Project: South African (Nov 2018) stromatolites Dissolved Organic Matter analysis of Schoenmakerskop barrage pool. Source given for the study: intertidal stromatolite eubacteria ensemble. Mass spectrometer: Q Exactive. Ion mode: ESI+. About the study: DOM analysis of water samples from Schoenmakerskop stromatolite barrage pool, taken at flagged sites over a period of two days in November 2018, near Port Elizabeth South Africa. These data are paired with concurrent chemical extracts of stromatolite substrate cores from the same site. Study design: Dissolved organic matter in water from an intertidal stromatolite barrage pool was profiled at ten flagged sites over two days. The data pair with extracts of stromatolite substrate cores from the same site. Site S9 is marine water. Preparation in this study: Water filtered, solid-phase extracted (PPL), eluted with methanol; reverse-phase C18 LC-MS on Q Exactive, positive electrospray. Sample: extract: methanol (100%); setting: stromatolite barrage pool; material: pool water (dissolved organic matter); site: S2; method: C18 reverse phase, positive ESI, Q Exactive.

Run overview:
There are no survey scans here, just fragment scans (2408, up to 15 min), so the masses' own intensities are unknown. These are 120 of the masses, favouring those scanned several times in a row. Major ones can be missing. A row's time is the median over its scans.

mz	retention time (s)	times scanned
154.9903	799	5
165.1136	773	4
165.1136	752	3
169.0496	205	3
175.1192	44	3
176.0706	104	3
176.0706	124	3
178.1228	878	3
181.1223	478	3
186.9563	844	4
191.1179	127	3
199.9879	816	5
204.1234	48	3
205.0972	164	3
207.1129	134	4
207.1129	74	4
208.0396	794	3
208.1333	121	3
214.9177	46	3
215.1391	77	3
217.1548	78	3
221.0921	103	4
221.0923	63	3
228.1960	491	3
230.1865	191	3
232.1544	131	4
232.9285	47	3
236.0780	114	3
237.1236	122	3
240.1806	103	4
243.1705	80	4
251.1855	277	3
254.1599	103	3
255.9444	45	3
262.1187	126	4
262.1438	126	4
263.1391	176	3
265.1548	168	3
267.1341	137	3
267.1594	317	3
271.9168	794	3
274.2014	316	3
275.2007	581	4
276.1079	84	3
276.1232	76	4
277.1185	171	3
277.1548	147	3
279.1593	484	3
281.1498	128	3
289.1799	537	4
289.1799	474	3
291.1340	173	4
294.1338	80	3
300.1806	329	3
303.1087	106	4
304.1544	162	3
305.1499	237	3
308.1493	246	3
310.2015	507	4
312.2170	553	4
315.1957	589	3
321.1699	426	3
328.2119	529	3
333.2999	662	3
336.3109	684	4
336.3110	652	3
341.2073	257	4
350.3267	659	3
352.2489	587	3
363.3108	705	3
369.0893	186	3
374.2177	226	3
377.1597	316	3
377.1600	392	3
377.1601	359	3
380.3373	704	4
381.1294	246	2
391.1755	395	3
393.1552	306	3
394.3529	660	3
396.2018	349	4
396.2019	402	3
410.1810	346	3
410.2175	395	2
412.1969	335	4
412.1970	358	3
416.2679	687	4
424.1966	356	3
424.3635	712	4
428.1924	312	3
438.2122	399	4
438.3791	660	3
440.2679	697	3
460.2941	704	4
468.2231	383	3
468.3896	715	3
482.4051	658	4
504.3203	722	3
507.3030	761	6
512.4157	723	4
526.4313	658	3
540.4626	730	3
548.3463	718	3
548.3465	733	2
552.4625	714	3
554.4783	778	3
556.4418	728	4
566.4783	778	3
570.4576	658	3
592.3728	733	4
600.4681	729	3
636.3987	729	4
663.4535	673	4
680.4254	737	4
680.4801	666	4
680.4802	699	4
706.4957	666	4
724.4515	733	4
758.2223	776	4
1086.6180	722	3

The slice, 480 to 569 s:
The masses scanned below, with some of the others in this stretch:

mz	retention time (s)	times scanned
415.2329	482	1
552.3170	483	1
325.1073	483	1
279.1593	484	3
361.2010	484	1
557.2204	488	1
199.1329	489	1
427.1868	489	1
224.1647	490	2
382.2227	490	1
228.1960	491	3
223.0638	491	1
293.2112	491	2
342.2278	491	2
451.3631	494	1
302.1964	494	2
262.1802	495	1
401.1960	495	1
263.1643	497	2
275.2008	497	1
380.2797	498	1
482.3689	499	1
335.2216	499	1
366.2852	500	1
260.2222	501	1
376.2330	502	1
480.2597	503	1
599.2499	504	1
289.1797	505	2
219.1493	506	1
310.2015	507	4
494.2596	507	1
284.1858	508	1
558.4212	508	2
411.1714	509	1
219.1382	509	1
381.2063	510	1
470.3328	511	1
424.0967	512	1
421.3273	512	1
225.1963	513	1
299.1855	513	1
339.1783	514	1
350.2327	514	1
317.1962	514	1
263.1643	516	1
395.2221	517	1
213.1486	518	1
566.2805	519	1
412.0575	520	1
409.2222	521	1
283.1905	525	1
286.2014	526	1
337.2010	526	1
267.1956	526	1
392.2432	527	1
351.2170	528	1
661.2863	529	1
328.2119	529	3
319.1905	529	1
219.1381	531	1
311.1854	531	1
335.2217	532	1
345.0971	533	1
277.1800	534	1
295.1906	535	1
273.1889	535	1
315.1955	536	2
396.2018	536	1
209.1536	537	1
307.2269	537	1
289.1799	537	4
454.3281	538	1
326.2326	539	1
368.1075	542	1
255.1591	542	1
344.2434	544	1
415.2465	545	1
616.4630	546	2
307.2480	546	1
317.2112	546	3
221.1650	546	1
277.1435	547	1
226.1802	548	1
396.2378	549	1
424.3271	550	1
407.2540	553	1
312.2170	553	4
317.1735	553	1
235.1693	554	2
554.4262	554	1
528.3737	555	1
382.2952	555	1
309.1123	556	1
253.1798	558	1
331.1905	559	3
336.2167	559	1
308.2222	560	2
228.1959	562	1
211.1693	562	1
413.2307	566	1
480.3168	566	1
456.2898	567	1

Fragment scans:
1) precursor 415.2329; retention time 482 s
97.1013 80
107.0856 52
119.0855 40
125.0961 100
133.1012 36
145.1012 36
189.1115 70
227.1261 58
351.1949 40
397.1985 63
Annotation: Best ion formula, uncertain: C21H35O8+. Estimated probability 0.58.
Peak formulas, by exact mass:
- 97.1013 C7H13+
- 107.0856 C8H11+
- 119.0855 C9H11+
- 125.0961 C8H13O+
- 133.1012 C10H13+
- 145.1012 C11H13+
- 189.1115 C9H17O4+

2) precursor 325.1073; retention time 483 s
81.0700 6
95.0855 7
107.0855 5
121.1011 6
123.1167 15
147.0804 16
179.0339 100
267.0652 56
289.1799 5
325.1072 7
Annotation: C19H17O5+; most likely C19H16O5 as [M+H]+. No structure assigned. Estimated probability 0.99.
Structure candidates for C19H16O5 [M+H]+, most likely first:
- 6-hydroxywarfarin, CC(=O)CC(c1ccccc1)c1c(O)c2cc(O)ccc2oc1=O: 0.09
- 7-Hydroxywarfarin, CC(=O)CC(c1ccccc1)c1c(O)c2ccc(O)cc2oc1=O: 0.07
- R-8-Hydroxywarfarin, CC(=O)CC(c1ccccc1)c1c(O)c2cccc(O)c2oc1=O: 0.07
- something else: 0.77
Peak formulas, by exact mass:
- 81.0700 C6H9+
- 95.0855 C7H11+
- 107.0855 C8H11+
- 147.0804 C10H11O+ loss of C9H6O4
- 179.0339 C9H7O4+ loss of C10H10O
- 267.0652 C16H11O4+ loss of C3H6O
- 325.1072 precursor

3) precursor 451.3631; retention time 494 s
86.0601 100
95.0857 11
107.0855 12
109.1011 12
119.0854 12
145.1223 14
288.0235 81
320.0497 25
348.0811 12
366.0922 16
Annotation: Fragments with one fitting formula: 145.1223 C8H17O2+, 119.0854 C9H11+, 109.1011 C8H13+, 107.0855 C8H11+, 95.0857 C7H11+, 86.0601 C4H8NO+.

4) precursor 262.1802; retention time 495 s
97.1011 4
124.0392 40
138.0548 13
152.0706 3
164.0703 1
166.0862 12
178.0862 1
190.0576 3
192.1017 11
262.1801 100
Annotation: The ion is C16H24NO2+. Estimated probability 1.00.
Peak formulas, by exact mass:
- 97.1011 C7H13+ loss of C9H11NO2
- 124.0392 C6H6NO2+ loss of C10H18
- 138.0548 C7H8NO2+ loss of C9H16
- 152.0706 C8H10NO2+ loss of C8H14
- 166.0862 C9H12NO2+ loss of C7H12
- 192.1017 C11H14NO2+ loss of C5H10
- 262.1801 precursor

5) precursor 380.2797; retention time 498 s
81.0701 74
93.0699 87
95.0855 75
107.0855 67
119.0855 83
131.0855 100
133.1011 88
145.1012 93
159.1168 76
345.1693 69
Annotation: Level 3: related to the [M+NH4]+ ion of 7-hydroxy-1,4a-dimethyl-9-oxo-7-propan-2-yl-2,3,4,4b,5,6,10,10a-octahydrophenanthrene-1-carboxylic acid, CC(C)C1(O)C=C2C(=O)CC3C(C)(C(=O)O)CCCC3(C)C2CC1, with +C2H4 (+28.0313 Da). So [M+NH4]+ of C22H34O4. The formula is firmer than the structure.
Peak formulas, by exact mass:
- 81.0701 C6H9+
- 93.0699 C7H9+
- 95.0855 C7H11+
- 107.0855 C8H11+
- 119.0855 C9H11+
- 131.0855 C10H11+
- 133.1011 C10H13+
- 145.1012 C11H13+
- 159.1168 C12H15+

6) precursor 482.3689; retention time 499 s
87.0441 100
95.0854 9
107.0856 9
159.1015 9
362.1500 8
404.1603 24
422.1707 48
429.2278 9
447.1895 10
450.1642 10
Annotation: Fragments with one fitting formula: 159.1015 C8H15O3+, 107.0856 C8H11+, 95.0854 C7H11+, 87.0441 C4H7O2+.

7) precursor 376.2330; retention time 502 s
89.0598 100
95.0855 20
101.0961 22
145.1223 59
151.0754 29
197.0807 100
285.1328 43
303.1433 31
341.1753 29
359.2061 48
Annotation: C18H34NO7+; most likely C18H30O7 as [M+NH4]+. No structure assigned. Estimated probability 0.96.
Peak formulas, by exact mass:
- 89.0598 C4H9O2+
- 95.0855 C7H11+
- 101.0961 C6H13O+
- 145.1223 C8H17O2+
- 151.0754 C9H11O2+
- 197.0807 C10H13O4+
- 303.1433 C14H23O7+ loss of C4H11N
- 359.2061 C18H31O7+ loss of NH3

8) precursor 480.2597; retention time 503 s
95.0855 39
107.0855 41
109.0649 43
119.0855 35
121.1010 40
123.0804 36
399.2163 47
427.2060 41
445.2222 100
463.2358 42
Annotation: C25H38NO8+; most likely C25H34O8 as [M+NH4]+. No structure assigned. Estimated probability 0.97.
Peak formulas, by exact mass:
- 95.0855 C7H11+
- 107.0855 C8H11+
- 109.0649 C7H9O+
- 119.0855 C9H11+
- 121.1010 C9H13+
- 123.0804 C8H11O+
- 399.2163 C24H31O5+
- 445.2222 C25H33O7+ loss of H2O + NH3

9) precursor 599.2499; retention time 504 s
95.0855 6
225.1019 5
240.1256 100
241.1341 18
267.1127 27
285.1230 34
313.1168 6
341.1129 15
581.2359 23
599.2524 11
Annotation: C33H35N4O7+; most likely C33H34N4O7 as [M+H]+. No structure assigned. Estimated probability 0.95.
Structure candidates for C33H34N4O7 [M+H]+, most likely first:
- C=CC1=C(C)C(=Cc2[nH]c(C(=O)c3[nH]c(C=C4NC(=O)C(C)=C4CCC(=O)O)c(CCC(=O)O)c3C)c(C)c2C=C)NC1=O: 0.07
- C=CC1=C(C)C(=O)NC1=Cc1[nH]c(C(=O)c2[nH]c(C=C3NC(=O)C(C)=C3CCC(=O)O)c(CCC(=O)O)c2C)c(C=C)c1C: 0.07
- C=CC1=C(C)C(=Cc2[nH]c(C(=O)c3[nH]c(C=C4NC(=O)C(C)=C4C=C)c(C)c3CCC(=O)O)c(CCC(=O)O)c2C)NC1=O: 0.03
- something else: 0.83
Peak formulas, by exact mass:
- 95.0855 C7H11+
- 225.1019 C14H13N2O+
- 240.1256 C15H16N2O+•
- 241.1341 C15H17N2O+
- 267.1127 C16H15N2O2+
- 285.1230 C16H17N2O3+
- 341.1129 C18H17N2O5+
- 599.2524 precursor

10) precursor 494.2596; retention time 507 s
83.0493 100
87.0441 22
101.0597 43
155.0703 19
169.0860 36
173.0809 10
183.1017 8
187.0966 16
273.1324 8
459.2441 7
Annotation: C22H40NO11+; most likely C22H36O11 as [M+NH4]+. No structure assigned. Estimated probability 0.97.
Peak formulas, by exact mass:
- 83.0493 C5H7O+
- 87.0441 C4H7O2+
- 101.0597 C5H9O2+
- 155.0703 C8H11O3+
- 169.0860 C9H13O3+
- 173.0809 C8H13O4+
- 183.1017 C10H15O3+
- 187.0966 C9H15O4+
- 273.1324 C13H21O6+

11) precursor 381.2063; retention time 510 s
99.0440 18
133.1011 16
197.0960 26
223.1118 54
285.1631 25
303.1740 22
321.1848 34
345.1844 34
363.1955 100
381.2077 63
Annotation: The ion is C24H29O4+. Estimated probability 0.98.
Peak formulas, by exact mass:
- 99.0440 C5H7O2+
- 133.1011 C10H13+
- 197.0960 C14H13O+ loss of C10H16O3
- 223.1118 C16H15O+ loss of C8H14O3
- 285.1631 C22H21+
- 303.1740 C22H23O+ loss of C2H6O3
- 321.1848 C22H25O2+ loss of C2H4O2
- 345.1844 C24H25O2+ loss of 2 H2O
- 363.1955 C24H27O3+ loss of H2O
- 381.2077 precursor

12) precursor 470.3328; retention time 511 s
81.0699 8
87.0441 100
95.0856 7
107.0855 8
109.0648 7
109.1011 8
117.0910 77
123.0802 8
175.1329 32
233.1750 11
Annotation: C22H48NO9+; most likely C22H44O9 as [M+NH4]+. No structure assigned. Estimated probability 0.91.
Peak formulas, by exact mass:
- 81.0699 C6H9+
- 87.0441 C4H7O2+
- 95.0856 C7H11+
- 107.0855 C8H11+
- 109.0648 C7H9O+
- 109.1011 C8H13+
- 117.0910 C6H13O2+
- 123.0802 C8H11O+
- 175.1329 C9H19O3+
- 233.1750 C12H25O4+

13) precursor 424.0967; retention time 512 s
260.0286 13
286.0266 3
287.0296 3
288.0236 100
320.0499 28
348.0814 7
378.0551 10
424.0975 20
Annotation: Candidate ion formulas, none certain: C15H19N3NaO10+ 0.28.

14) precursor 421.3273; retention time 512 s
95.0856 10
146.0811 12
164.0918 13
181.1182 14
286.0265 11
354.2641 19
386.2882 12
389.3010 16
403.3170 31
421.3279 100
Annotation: C21H45N2O6+; most likely C21H44N2O6 as [M+H]+. No structure assigned. Estimated probability 0.74.
Peak formulas, by exact mass:
- 95.0856 C7H11+
- 146.0811 C6H12NO3+
- 164.0918 C6H14NO4+
- 181.1182 C6H17N2O4+
- 354.2641 C20H36NO4+
- 389.3010 C20H41N2O5+ loss of CH4O
- 403.3170 C21H43N2O5+ loss of H2O
- 421.3279 precursor

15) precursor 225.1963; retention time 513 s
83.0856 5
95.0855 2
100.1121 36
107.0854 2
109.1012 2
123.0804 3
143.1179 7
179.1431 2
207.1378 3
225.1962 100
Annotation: Dicyclohexylurea, O=C(NC1CCCCC1)NC1CCCCC1; C13H24N2O, [M+H]+. No standard was run. Estimated probability 1.00.
Structure candidates for C13H24N2O [M+H]+, most likely first:
- Dicyclohexylurea, O=C(NC1CCCCC1)NC1CCCCC1: 1.00
- something else: 0.00
Peak formulas, by exact mass:
- 83.0856 C6H11+ (*C1CCCCC1)
- 95.0855 C7H11+ loss of C6H14N2O
- 100.1121 C6H14N+ (*NC1CCCCC1)
- 107.0854 C8H11+ loss of C5H14N2O
- 109.1012 C8H13+ loss of C5H12N2O
- 123.0804 C8H11O+ loss of C5H14N2
- 143.1179 C7H15N2O+ (*NC(=O)NC1CCCCC1)
- 179.1431 C12H19O+ loss of CH6N2
- 225.1962 precursor

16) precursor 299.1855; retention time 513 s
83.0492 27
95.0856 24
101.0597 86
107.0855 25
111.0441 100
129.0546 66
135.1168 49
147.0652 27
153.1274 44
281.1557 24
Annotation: The ion is C16H27O5+. Estimated probability 1.00.
Peak formulas, by exact mass:
- 83.0492 C5H7O+
- 95.0856 C7H11+
- 101.0597 C5H9O2+ loss of C11H18O3
- 107.0855 C8H11+ loss of C8H16O5
- 111.0441 C6H7O2+ loss of C10H20O3
- 129.0546 C6H9O3+ loss of C10H18O2
- 135.1168 C10H15+ loss of C6H12O5
- 147.0652 C6H11O4+ loss of C10H16O
- 153.1274 C10H17O+ loss of C6H10O4

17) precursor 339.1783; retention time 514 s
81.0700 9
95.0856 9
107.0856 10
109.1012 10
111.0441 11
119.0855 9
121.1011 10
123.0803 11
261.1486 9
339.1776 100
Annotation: C16H28NaO6+; most likely C16H28O6 as [M+Na]+. No structure assigned. This ion alone may not settle the call. Estimated probability 0.88.
Peak formulas, by exact mass:
- 81.0700 C6H9+
- 95.0856 C7H11+
- 107.0856 C8H11+
- 109.1012 C8H13+
- 111.0441 C6H7O2+
- 119.0855 C9H11+
- 121.1011 C9H13+
- 123.0803 C8H11O+
- 261.1486 C16H21O3+
- 339.1776 precursor

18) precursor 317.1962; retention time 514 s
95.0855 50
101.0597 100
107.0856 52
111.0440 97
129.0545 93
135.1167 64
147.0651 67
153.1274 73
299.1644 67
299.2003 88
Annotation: Elutes with scan 17, and the two masses fit one molecule, C16H28O6, as [M+Na]+ there and [M+H]+ here. That would make the ion C16H29O6+.
Peak formulas, by exact mass:
- 95.0855 C7H11+
- 101.0597 C5H9O2+
- 107.0856 C8H11+
- 111.0440 C6H7O2+
- 129.0545 C6H9O3+ loss of C10H20O3
- 135.1167 C10H15+ loss of C6H14O6
- 147.0651 C6H11O4+ loss of C10H18O2
- 153.1274 C10H17O+ loss of C6H12O5

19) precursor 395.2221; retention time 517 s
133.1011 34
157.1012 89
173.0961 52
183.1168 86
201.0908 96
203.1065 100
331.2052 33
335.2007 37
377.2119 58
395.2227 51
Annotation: The ion is C25H31O4+. Estimated probability 0.99.
Peak formulas, by exact mass:
- 133.1011 C10H13+
- 157.1012 C12H13+
- 173.0961 C12H13O+
- 183.1168 C14H15+
- 201.0908 C13H13O2+ loss of C12H18O2
- 203.1065 C13H15O2+ loss of C12H16O2
- 331.2052 C24H27O+ loss of CH2O2 + H2O
- 335.2007 C23H27O2+ loss of C2H4O2
- 377.2119 C25H29O3+ loss of H2O
- 395.2227 precursor

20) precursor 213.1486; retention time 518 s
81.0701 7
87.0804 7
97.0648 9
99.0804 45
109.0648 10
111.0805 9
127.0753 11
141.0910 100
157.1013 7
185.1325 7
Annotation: The ion is C12H21O3+. Estimated probability 1.00.
Peak formulas, by exact mass:
- 81.0701 C6H9+ loss of C6H12O3
- 87.0804 C5H11O+ loss of C7H10O2
- 97.0648 C6H9O+ loss of C6H12O2
- 99.0804 C6H11O+ loss of C6H10O2
- 109.0648 C7H9O+ loss of C5H12O2
- 111.0805 C7H11O+ loss of C5H10O2
- 127.0753 C7H11O2+ loss of C5H10O
- 141.0910 C8H13O2+ loss of C4H8O

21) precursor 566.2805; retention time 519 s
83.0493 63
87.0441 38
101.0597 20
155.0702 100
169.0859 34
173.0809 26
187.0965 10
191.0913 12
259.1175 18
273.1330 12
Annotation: C25H44NO13+; most likely C25H40O13 as [M+NH4]+. No structure assigned. Estimated probability 1.00. Likely class: Carboxylic acids and derivatives.
Peak formulas, by exact mass:
- 83.0493 C5H7O+
- 87.0441 C4H7O2+
- 101.0597 C5H9O2+
- 155.0702 C8H11O3+
- 169.0859 C9H13O3+
- 173.0809 C8H13O4+
- 187.0965 C9H15O4+
- 191.0913 C8H15O5+
- 259.1175 C12H19O6+
- 273.1330 C13H21O6+

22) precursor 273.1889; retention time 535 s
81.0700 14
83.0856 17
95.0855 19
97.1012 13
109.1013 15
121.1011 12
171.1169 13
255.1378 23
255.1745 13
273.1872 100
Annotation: Fragments with one fitting formula: 109.1013 C8H13+, 97.1012 C7H13+, 95.0855 C7H11+, 83.0856 C6H11+, 81.0700 C6H9+.

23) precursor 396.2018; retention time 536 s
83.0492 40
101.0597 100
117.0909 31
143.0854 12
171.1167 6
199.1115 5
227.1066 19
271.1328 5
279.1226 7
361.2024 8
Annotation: Best ion formula, uncertain: C20H30NO7+. This spectrum alone may not be enough to confirm it. Estimated probability 0.57.
Peak formulas, by exact mass:
- 83.0492 C5H7O+
- 101.0597 C5H9O2+
- 117.0909 C6H13O2+
- 143.0854 C11H11+
- 171.1167 C13H15+
- 199.1115 C14H15O+ loss of C6H15NO6
- 271.1328 C17H19O3+
- 279.1226 C15H19O5+ loss of C5H11NO2

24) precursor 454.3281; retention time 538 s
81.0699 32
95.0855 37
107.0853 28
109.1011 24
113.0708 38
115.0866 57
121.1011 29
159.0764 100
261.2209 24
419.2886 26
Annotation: Candidate ion formulas, none certain: C24H44N3O5+ 0.62. The first would be C24H43N3O5 as [M+H]+. Assuming C24H44N3O5+: fragments: 261.2209 C18H29O+, 159.0764 C6H11N2O3+, 121.1011 C9H13+, 115.0866 C5H11N2O+, 113.0708 C5H9N2O+, 109.1011 C8H13+, 107.0853 C8H11+, 95.0855 C7H11+, 81.0699 C6H9+.

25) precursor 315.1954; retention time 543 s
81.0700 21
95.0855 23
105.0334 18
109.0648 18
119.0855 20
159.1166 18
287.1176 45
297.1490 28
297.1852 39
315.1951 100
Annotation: The ion is C20H27O3+. Estimated probability 0.99.
Peak formulas, by exact mass:
- 81.0700 C6H9+
- 95.0855 C7H11+
- 105.0334 C7H5O+
- 109.0648 C7H9O+
- 119.0855 C9H11+ loss of C11H16O3
- 159.1166 C12H15+ loss of C8H12O3
- 297.1852 C20H25O2+ loss of H2O
- 315.1951 precursor

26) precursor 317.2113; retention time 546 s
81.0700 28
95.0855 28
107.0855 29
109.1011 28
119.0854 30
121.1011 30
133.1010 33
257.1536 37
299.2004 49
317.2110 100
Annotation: The ion is C20H29O3+. Estimated probability 1.00.
Structure candidates for C20H28O3 [M+H]+, most likely first:
- CC1=CCCC2(C)OC2CCC(C)=CC2OC(=O)C(C)=C2CC1: 0.32
- hydroxyretinoate, CC(C=CC1=C(C)C(O)CCC1(C)C)=CC=CC(C)=CC(=O)O: 0.06
- iso-sarcophinone, CC1=CC2OC(=O)C(C)=C2CCC(C)=CCCC(C)C(=O)CC1: 0.04
- something else: 0.58
Peak formulas, by exact mass:
- 81.0700 C6H9+
- 95.0855 C7H11+
- 107.0855 C8H11+
- 109.1011 C8H13+
- 119.0854 C9H11+ loss of C11H18O3
- 121.1011 C9H13+ loss of C11H16O3
- 133.1010 C10H13+ loss of C10H16O3
- 257.1536 C17H21O2+ loss of C3H8O
- 299.2004 C20H27O2+ loss of H2O
- 317.2110 precursor

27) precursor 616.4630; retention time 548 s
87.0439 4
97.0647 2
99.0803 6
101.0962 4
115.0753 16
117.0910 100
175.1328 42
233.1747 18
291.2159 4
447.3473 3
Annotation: [M+NH4]+ of C30H62O11: PPG (10), CC(O)COC(C)COC(C)COC(C)COC(C)COC(C)COC(C)COC(C)COC(C)COC(C)CO, or an isomer much like it. Estimated probability 0.95. Likely class: Organooxygen compounds.
Structure candidates for C30H62O11 [M+NH4]+, most likely first:
- PPG (10), CC(O)COC(C)COC(C)COC(C)COC(C)COC(C)COC(C)COC(C)COC(C)COC(C)CO: 0.48
- CC(O)COC(C)COC(C)COC(C)COC(C)COCC(C)OCC(C)OCC(C)OCC(C)OCC(C)O: 0.10
- something else: 0.42
Peak formulas, by exact mass:
- 99.0803 C6H11O+
- 101.0962 C6H13O+
- 115.0753 C6H11O2+
- 117.0910 C6H13O2+
- 175.1328 C9H19O3+
- 233.1747 C12H25O4+
- 291.2159 C15H31O5+

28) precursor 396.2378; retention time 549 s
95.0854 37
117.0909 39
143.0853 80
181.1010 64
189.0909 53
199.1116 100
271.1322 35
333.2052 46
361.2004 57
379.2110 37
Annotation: Best ion formula, uncertain: C21H34NO6+. This scan alone may not settle the call. Estimated probability 0.66.
Peak formulas, by exact mass:
- 95.0854 C7H11+
- 117.0909 C6H13O2+
- 143.0853 C11H11+
- 181.1010 C14H13+
- 189.0909 C12H13O2+
- 199.1116 C14H15O+
- 333.2052 C20H29O4+ loss of CH5NO2
- 361.2004 C21H29O5+ loss of H2O + NH3
- 379.2110 C21H31O6+ loss of NH3

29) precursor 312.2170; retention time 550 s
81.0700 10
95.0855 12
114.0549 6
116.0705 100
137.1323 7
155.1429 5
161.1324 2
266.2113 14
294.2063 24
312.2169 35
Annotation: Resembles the [M+H]+ spectrum of 3-hydroxydecanoyl proline (CCCCCCCC(O)CC(=O)N1CCCC1C(=O)O, m/z 286.2013); the precursor differs by +C2H2. Ion C17H30NO4+, neutral C17H29NO4. The scaffold is a hypothesis.
Peak formulas, by exact mass:
- 81.0700 C6H9+
- 95.0855 C7H11+
- 114.0549 C5H8NO2+ loss of C12H22O2
- 116.0705 C5H10NO2+ loss of C12H20O2
- 137.1323 C10H17+ loss of C7H13NO4
- 161.1324 C12H17+ loss of C5H13NO4
- 266.2113 C16H28NO2+ loss of CH2O2
- 294.2063 C17H28NO3+ loss of H2O
- 312.2169 precursor

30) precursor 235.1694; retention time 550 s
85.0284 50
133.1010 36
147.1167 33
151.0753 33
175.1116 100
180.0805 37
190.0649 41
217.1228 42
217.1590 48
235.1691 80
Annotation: The ion is C15H23O2+. Estimated probability 1.00.
Peak formulas, by exact mass:
- 85.0284 C4H5O2+ loss of C11H18
- 133.1010 C10H13+ loss of C5H10O2
- 147.1167 C11H15+ loss of C4H8O2
- 151.0753 C9H11O2+ loss of C6H12
- 175.1116 C12H15O+ loss of C3H8O
- 217.1590 C15H21O+ loss of H2O
- 235.1691 precursor

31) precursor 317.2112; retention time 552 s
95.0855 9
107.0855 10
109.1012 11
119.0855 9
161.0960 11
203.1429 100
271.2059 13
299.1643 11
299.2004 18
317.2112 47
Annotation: The ion is C20H29O3+. Estimated probability 1.00.
Peak formulas, by exact mass:
- 95.0855 C7H11+
- 107.0855 C8H11+
- 109.1012 C8H13+
- 119.0855 C9H11+ loss of C11H18O3
- 161.0960 C11H13O+ loss of C9H16O2
- 203.1429 C14H19O+ loss of C6H10O2
- 271.2059 C19H27O+ loss of CH2O2
- 299.2004 C20H27O2+ loss of H2O
- 317.2112 precursor

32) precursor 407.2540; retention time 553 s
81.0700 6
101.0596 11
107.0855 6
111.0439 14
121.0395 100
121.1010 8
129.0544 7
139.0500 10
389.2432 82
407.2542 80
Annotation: C22H35N2O5+; most likely C22H34N2O5 as [M+H]+. No structure assigned. This scan alone may not settle the call. Estimated probability 0.78.
Structure candidates for C22H34N2O5 [M+H]+, most likely first:
- O=C(O)CCCCCCCCCCCCCCC(=O)Nc1ncccc1C(=O)O (in silico): 0.13
- something else: 0.87
Peak formulas, by exact mass:
- 81.0700 C6H9+
- 101.0596 C5H9O2+
- 107.0855 C8H11+
- 111.0439 C6H7O2+
- 121.0395 C6H5N2O+
- 121.1010 C9H13+
- 129.0544 C6H9O3+
- 139.0500 C6H7N2O2+
- 389.2432 C22H33N2O4+ loss of H2O
- 407.2542 precursor

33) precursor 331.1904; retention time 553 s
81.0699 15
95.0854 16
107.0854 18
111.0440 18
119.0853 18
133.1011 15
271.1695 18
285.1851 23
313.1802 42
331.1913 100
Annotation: The ion is C20H27O4+. Estimated probability 1.00.
Peak formulas, by exact mass:
- 81.0699 C6H9+
- 95.0854 C7H11+
- 107.0854 C8H11+
- 111.0440 C6H7O2+
- 119.0853 C9H11+
- 133.1011 C10H13+ loss of C10H14O4
- 271.1695 C18H23O2+ loss of C2H4O2
- 285.1851 C19H25O2+ loss of CH2O2
- 313.1802 C20H25O3+ loss of H2O
- 331.1913 precursor

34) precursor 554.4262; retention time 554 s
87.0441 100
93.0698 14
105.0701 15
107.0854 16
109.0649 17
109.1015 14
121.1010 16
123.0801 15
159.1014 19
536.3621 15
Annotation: Candidate ion formulas, none certain: C28H60NO9+ 0.76. The first would be C28H56O9 as [M+NH4]+. Assuming C28H60NO9+: assigned ions: 159.1014 C8H15O3+, 123.0801 C8H11O+, 121.1010 C9H13+, 109.1015 C8H13+, 109.0649 C7H9O+, 107.0854 C8H11+, 105.0701 C8H9+, 93.0698 C7H9+, 87.0441 C4H7O2+.

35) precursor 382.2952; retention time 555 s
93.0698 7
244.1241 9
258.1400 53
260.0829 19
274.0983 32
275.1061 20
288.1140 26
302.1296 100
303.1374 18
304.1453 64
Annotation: Fragments with one fitting formula: 93.0698 C7H9+.

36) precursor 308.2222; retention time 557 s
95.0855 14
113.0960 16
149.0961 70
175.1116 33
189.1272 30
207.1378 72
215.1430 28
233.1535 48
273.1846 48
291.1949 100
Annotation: The ion is C18H30NO3+. Estimated probability 1.00.
Peak formulas, by exact mass:
- 95.0855 C7H11+
- 113.0960 C7H13O+ loss of C11H17NO2
- 149.0961 C10H13O+ loss of C8H17NO2
- 175.1116 C12H15O+ loss of C6H15NO2
- 189.1272 C13H17O+ loss of C5H13NO2
- 207.1378 C13H19O2+ loss of C5H11NO
- 215.1430 C15H19O+
- 233.1535 C15H21O2+ loss of C3H9NO
- 273.1846 C18H25O2+ loss of H2O + NH3
- 291.1949 C18H27O3+ loss of NH3

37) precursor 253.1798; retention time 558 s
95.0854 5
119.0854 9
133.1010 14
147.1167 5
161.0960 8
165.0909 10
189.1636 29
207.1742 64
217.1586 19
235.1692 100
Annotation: C15H25O3+; most likely C15H24O3 as [M+H]+. No structure assigned. Estimated probability 0.92.
Peak formulas, by exact mass:
- 95.0854 C7H11+ loss of C8H14O3
- 119.0854 C9H11+ loss of C6H14O3
- 133.1010 C10H13+ loss of C5H12O3
- 147.1167 C11H15+ loss of C4H10O3
- 165.0909 C10H13O2+ loss of C5H12O
- 189.1636 C14H21+ loss of CH2O2 + H2O
- 207.1742 C14H23O+ loss of CH2O2
- 217.1586 C15H21O+ loss of 2 H2O
- 235.1692 C15H23O2+ loss of H2O

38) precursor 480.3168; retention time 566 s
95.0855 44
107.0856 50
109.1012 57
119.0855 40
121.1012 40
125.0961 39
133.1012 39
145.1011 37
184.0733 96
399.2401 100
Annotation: Fragments with one fitting formula: 145.1011 C11H13+, 133.1012 C10H13+, 125.0961 C8H13O+, 121.1012 C9H13+, 119.0855 C9H11+, 109.1012 C8H13+, 107.0856 C8H11+, 95.0855 C7H11+.

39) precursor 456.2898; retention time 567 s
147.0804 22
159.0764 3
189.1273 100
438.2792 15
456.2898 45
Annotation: [M+H]+ of C31H37NO2; a weak lead is CC(C)c1ccc(C(=O)CCCN2CCC(C(O)(c3ccccc3)c3ccccc3)CC2)cc1 or something close to it. Estimated probability 0.52.
Structure candidates for C31H37NO2 [M+H]+, most likely first:
- CC(C)c1ccc(C(=O)CCCN2CCC(C(O)(c3ccccc3)c3ccccc3)CC2)cc1: 0.34
- CCCc1ccc(C(=O)CCCN2CCC(C(O)(c3ccccc3)c3ccccc3)CC2)cc1: 0.17
- something else: 0.49
Peak formulas, by exact mass:
- 147.0804 C10H11O+
- 189.1273 C13H17O+
- 438.2792 C31H36NO+ loss of H2O
- 456.2898 precursor

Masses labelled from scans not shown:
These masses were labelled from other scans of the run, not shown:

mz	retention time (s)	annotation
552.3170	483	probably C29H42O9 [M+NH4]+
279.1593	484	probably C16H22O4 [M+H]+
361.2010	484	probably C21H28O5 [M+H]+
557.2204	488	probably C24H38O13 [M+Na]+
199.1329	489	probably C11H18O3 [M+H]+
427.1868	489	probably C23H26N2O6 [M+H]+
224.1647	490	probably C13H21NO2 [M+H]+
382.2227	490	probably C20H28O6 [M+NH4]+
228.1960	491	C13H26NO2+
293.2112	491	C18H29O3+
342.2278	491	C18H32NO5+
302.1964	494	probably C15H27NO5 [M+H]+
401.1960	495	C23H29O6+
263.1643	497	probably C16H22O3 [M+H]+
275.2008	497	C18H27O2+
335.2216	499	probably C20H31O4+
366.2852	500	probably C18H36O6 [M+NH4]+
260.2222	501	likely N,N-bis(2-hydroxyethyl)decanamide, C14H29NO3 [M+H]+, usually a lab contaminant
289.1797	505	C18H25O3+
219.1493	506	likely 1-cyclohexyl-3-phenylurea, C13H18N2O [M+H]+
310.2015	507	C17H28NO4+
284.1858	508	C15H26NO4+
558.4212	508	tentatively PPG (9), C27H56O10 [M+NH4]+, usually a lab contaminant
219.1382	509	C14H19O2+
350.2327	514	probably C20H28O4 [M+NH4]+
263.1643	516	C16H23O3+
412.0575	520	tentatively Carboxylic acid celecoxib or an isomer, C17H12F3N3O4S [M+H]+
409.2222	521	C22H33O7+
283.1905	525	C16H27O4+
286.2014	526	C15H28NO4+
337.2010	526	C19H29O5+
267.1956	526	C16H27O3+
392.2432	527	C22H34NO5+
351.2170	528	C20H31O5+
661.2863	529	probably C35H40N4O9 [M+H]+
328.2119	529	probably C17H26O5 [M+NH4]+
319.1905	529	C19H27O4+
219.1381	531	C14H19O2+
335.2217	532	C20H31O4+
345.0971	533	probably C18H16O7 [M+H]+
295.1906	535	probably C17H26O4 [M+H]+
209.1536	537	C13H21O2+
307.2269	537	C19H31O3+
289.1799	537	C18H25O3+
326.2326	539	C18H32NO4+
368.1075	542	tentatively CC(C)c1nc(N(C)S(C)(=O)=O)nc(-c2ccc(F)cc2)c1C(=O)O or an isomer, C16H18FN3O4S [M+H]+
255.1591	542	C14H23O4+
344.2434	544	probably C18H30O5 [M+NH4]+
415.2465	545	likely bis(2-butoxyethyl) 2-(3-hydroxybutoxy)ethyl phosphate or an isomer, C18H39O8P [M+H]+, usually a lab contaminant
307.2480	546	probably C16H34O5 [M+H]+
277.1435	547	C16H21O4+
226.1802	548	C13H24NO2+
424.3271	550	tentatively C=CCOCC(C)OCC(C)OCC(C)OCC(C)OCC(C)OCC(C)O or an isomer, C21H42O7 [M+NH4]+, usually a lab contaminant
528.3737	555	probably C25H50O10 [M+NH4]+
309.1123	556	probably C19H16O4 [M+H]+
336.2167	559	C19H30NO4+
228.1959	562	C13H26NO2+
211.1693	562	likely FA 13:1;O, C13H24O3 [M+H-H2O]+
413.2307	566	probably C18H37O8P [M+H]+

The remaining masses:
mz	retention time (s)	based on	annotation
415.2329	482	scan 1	tentatively C21H35O8+
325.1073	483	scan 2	probably C19H16O5 [M+H]+
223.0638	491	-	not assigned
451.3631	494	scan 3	not assigned
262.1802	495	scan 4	C16H24NO2+
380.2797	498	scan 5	probably C22H34O4 [M+NH4]+
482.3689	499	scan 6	not assigned
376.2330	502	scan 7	probably C18H30O7 [M+NH4]+
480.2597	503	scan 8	probably C25H34O8 [M+NH4]+
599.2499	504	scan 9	probably C33H34N4O7 [M+H]+
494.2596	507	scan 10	probably C22H36O11 [M+NH4]+
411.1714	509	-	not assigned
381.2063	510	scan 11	C24H29O4+
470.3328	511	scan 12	probably C22H44O9 [M+NH4]+
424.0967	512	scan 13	not assigned
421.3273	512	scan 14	probably C21H44N2O6 [M+H]+
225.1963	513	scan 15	Dicyclohexylurea, C13H24N2O [M+H]+, usually a lab contaminant
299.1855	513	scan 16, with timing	probably [M+H-H2O]+ of the molecule that gives 317.1962 (C16H28O6)
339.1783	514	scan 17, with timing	probably [M+Na]+ of the molecule that gives 317.1962 (C16H28O6)
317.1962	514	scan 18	probably C16H28O6 [M+H]+
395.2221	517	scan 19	C25H31O4+
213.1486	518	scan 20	C12H21O3+
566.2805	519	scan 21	probably C25H40O13 [M+NH4]+
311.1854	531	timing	probably [M+H]+ of the molecule that gives 328.2119 (C17H26O5)
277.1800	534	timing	probably [M+H-H2O]+ of the molecule that gives 295.1906 (C17H26O4)
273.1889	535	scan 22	not assigned
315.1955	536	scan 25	C20H27O3+
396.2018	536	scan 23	tentatively C20H30NO7+
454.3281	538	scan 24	not assigned
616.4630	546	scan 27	PPG (10) or an isomer, C30H62O11 [M+NH4]+, usually a lab contaminant
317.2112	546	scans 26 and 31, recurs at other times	C20H29O3+ (perhaps background, or a peak's tail)
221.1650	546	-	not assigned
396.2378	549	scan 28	tentatively C21H34NO6+
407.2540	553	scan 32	probably C22H34N2O5 [M+H]+
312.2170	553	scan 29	probably C17H29NO4 [M+H]+
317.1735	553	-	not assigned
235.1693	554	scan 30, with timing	probably [M+H-H2O]+ of the molecule that gives 253.1798 (C15H24O3)
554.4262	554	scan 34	not assigned
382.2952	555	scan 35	not assigned
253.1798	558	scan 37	probably C15H24O3 [M+H]+
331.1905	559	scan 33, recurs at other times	C20H27O4+ (perhaps background, or a peak's tail)
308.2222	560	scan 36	C18H30NO3+
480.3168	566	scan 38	not assigned
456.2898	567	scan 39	tentatively CC(C)c1ccc(C(=O)CCCN2CCC(C(O)(c3ccccc3)c3ccccc3)CC2)cc1 or an isomer, C31H37NO2 [M+H]+

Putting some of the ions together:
- At 514 s, 3 masses probably come from one molecule, C16H28O6: 317.1962 [M+H]+, 339.1783 [M+Na]+ and 299.1855 [M+H-H2O]+.
- At 529 s, 2 masses probably come from one molecule, C17H26O5: 328.2119 [M+NH4]+ and 311.1854 [M+H]+.
- At 535 s, 2 masses probably come from one molecule, C17H26O4: 295.1906 [M+H]+ and 277.1800 [M+H-H2O]+.
- At 558 s, 2 masses probably come from one molecule, C15H24O3: 253.1798 [M+H]+ and 235.1693 [M+H-H2O]+.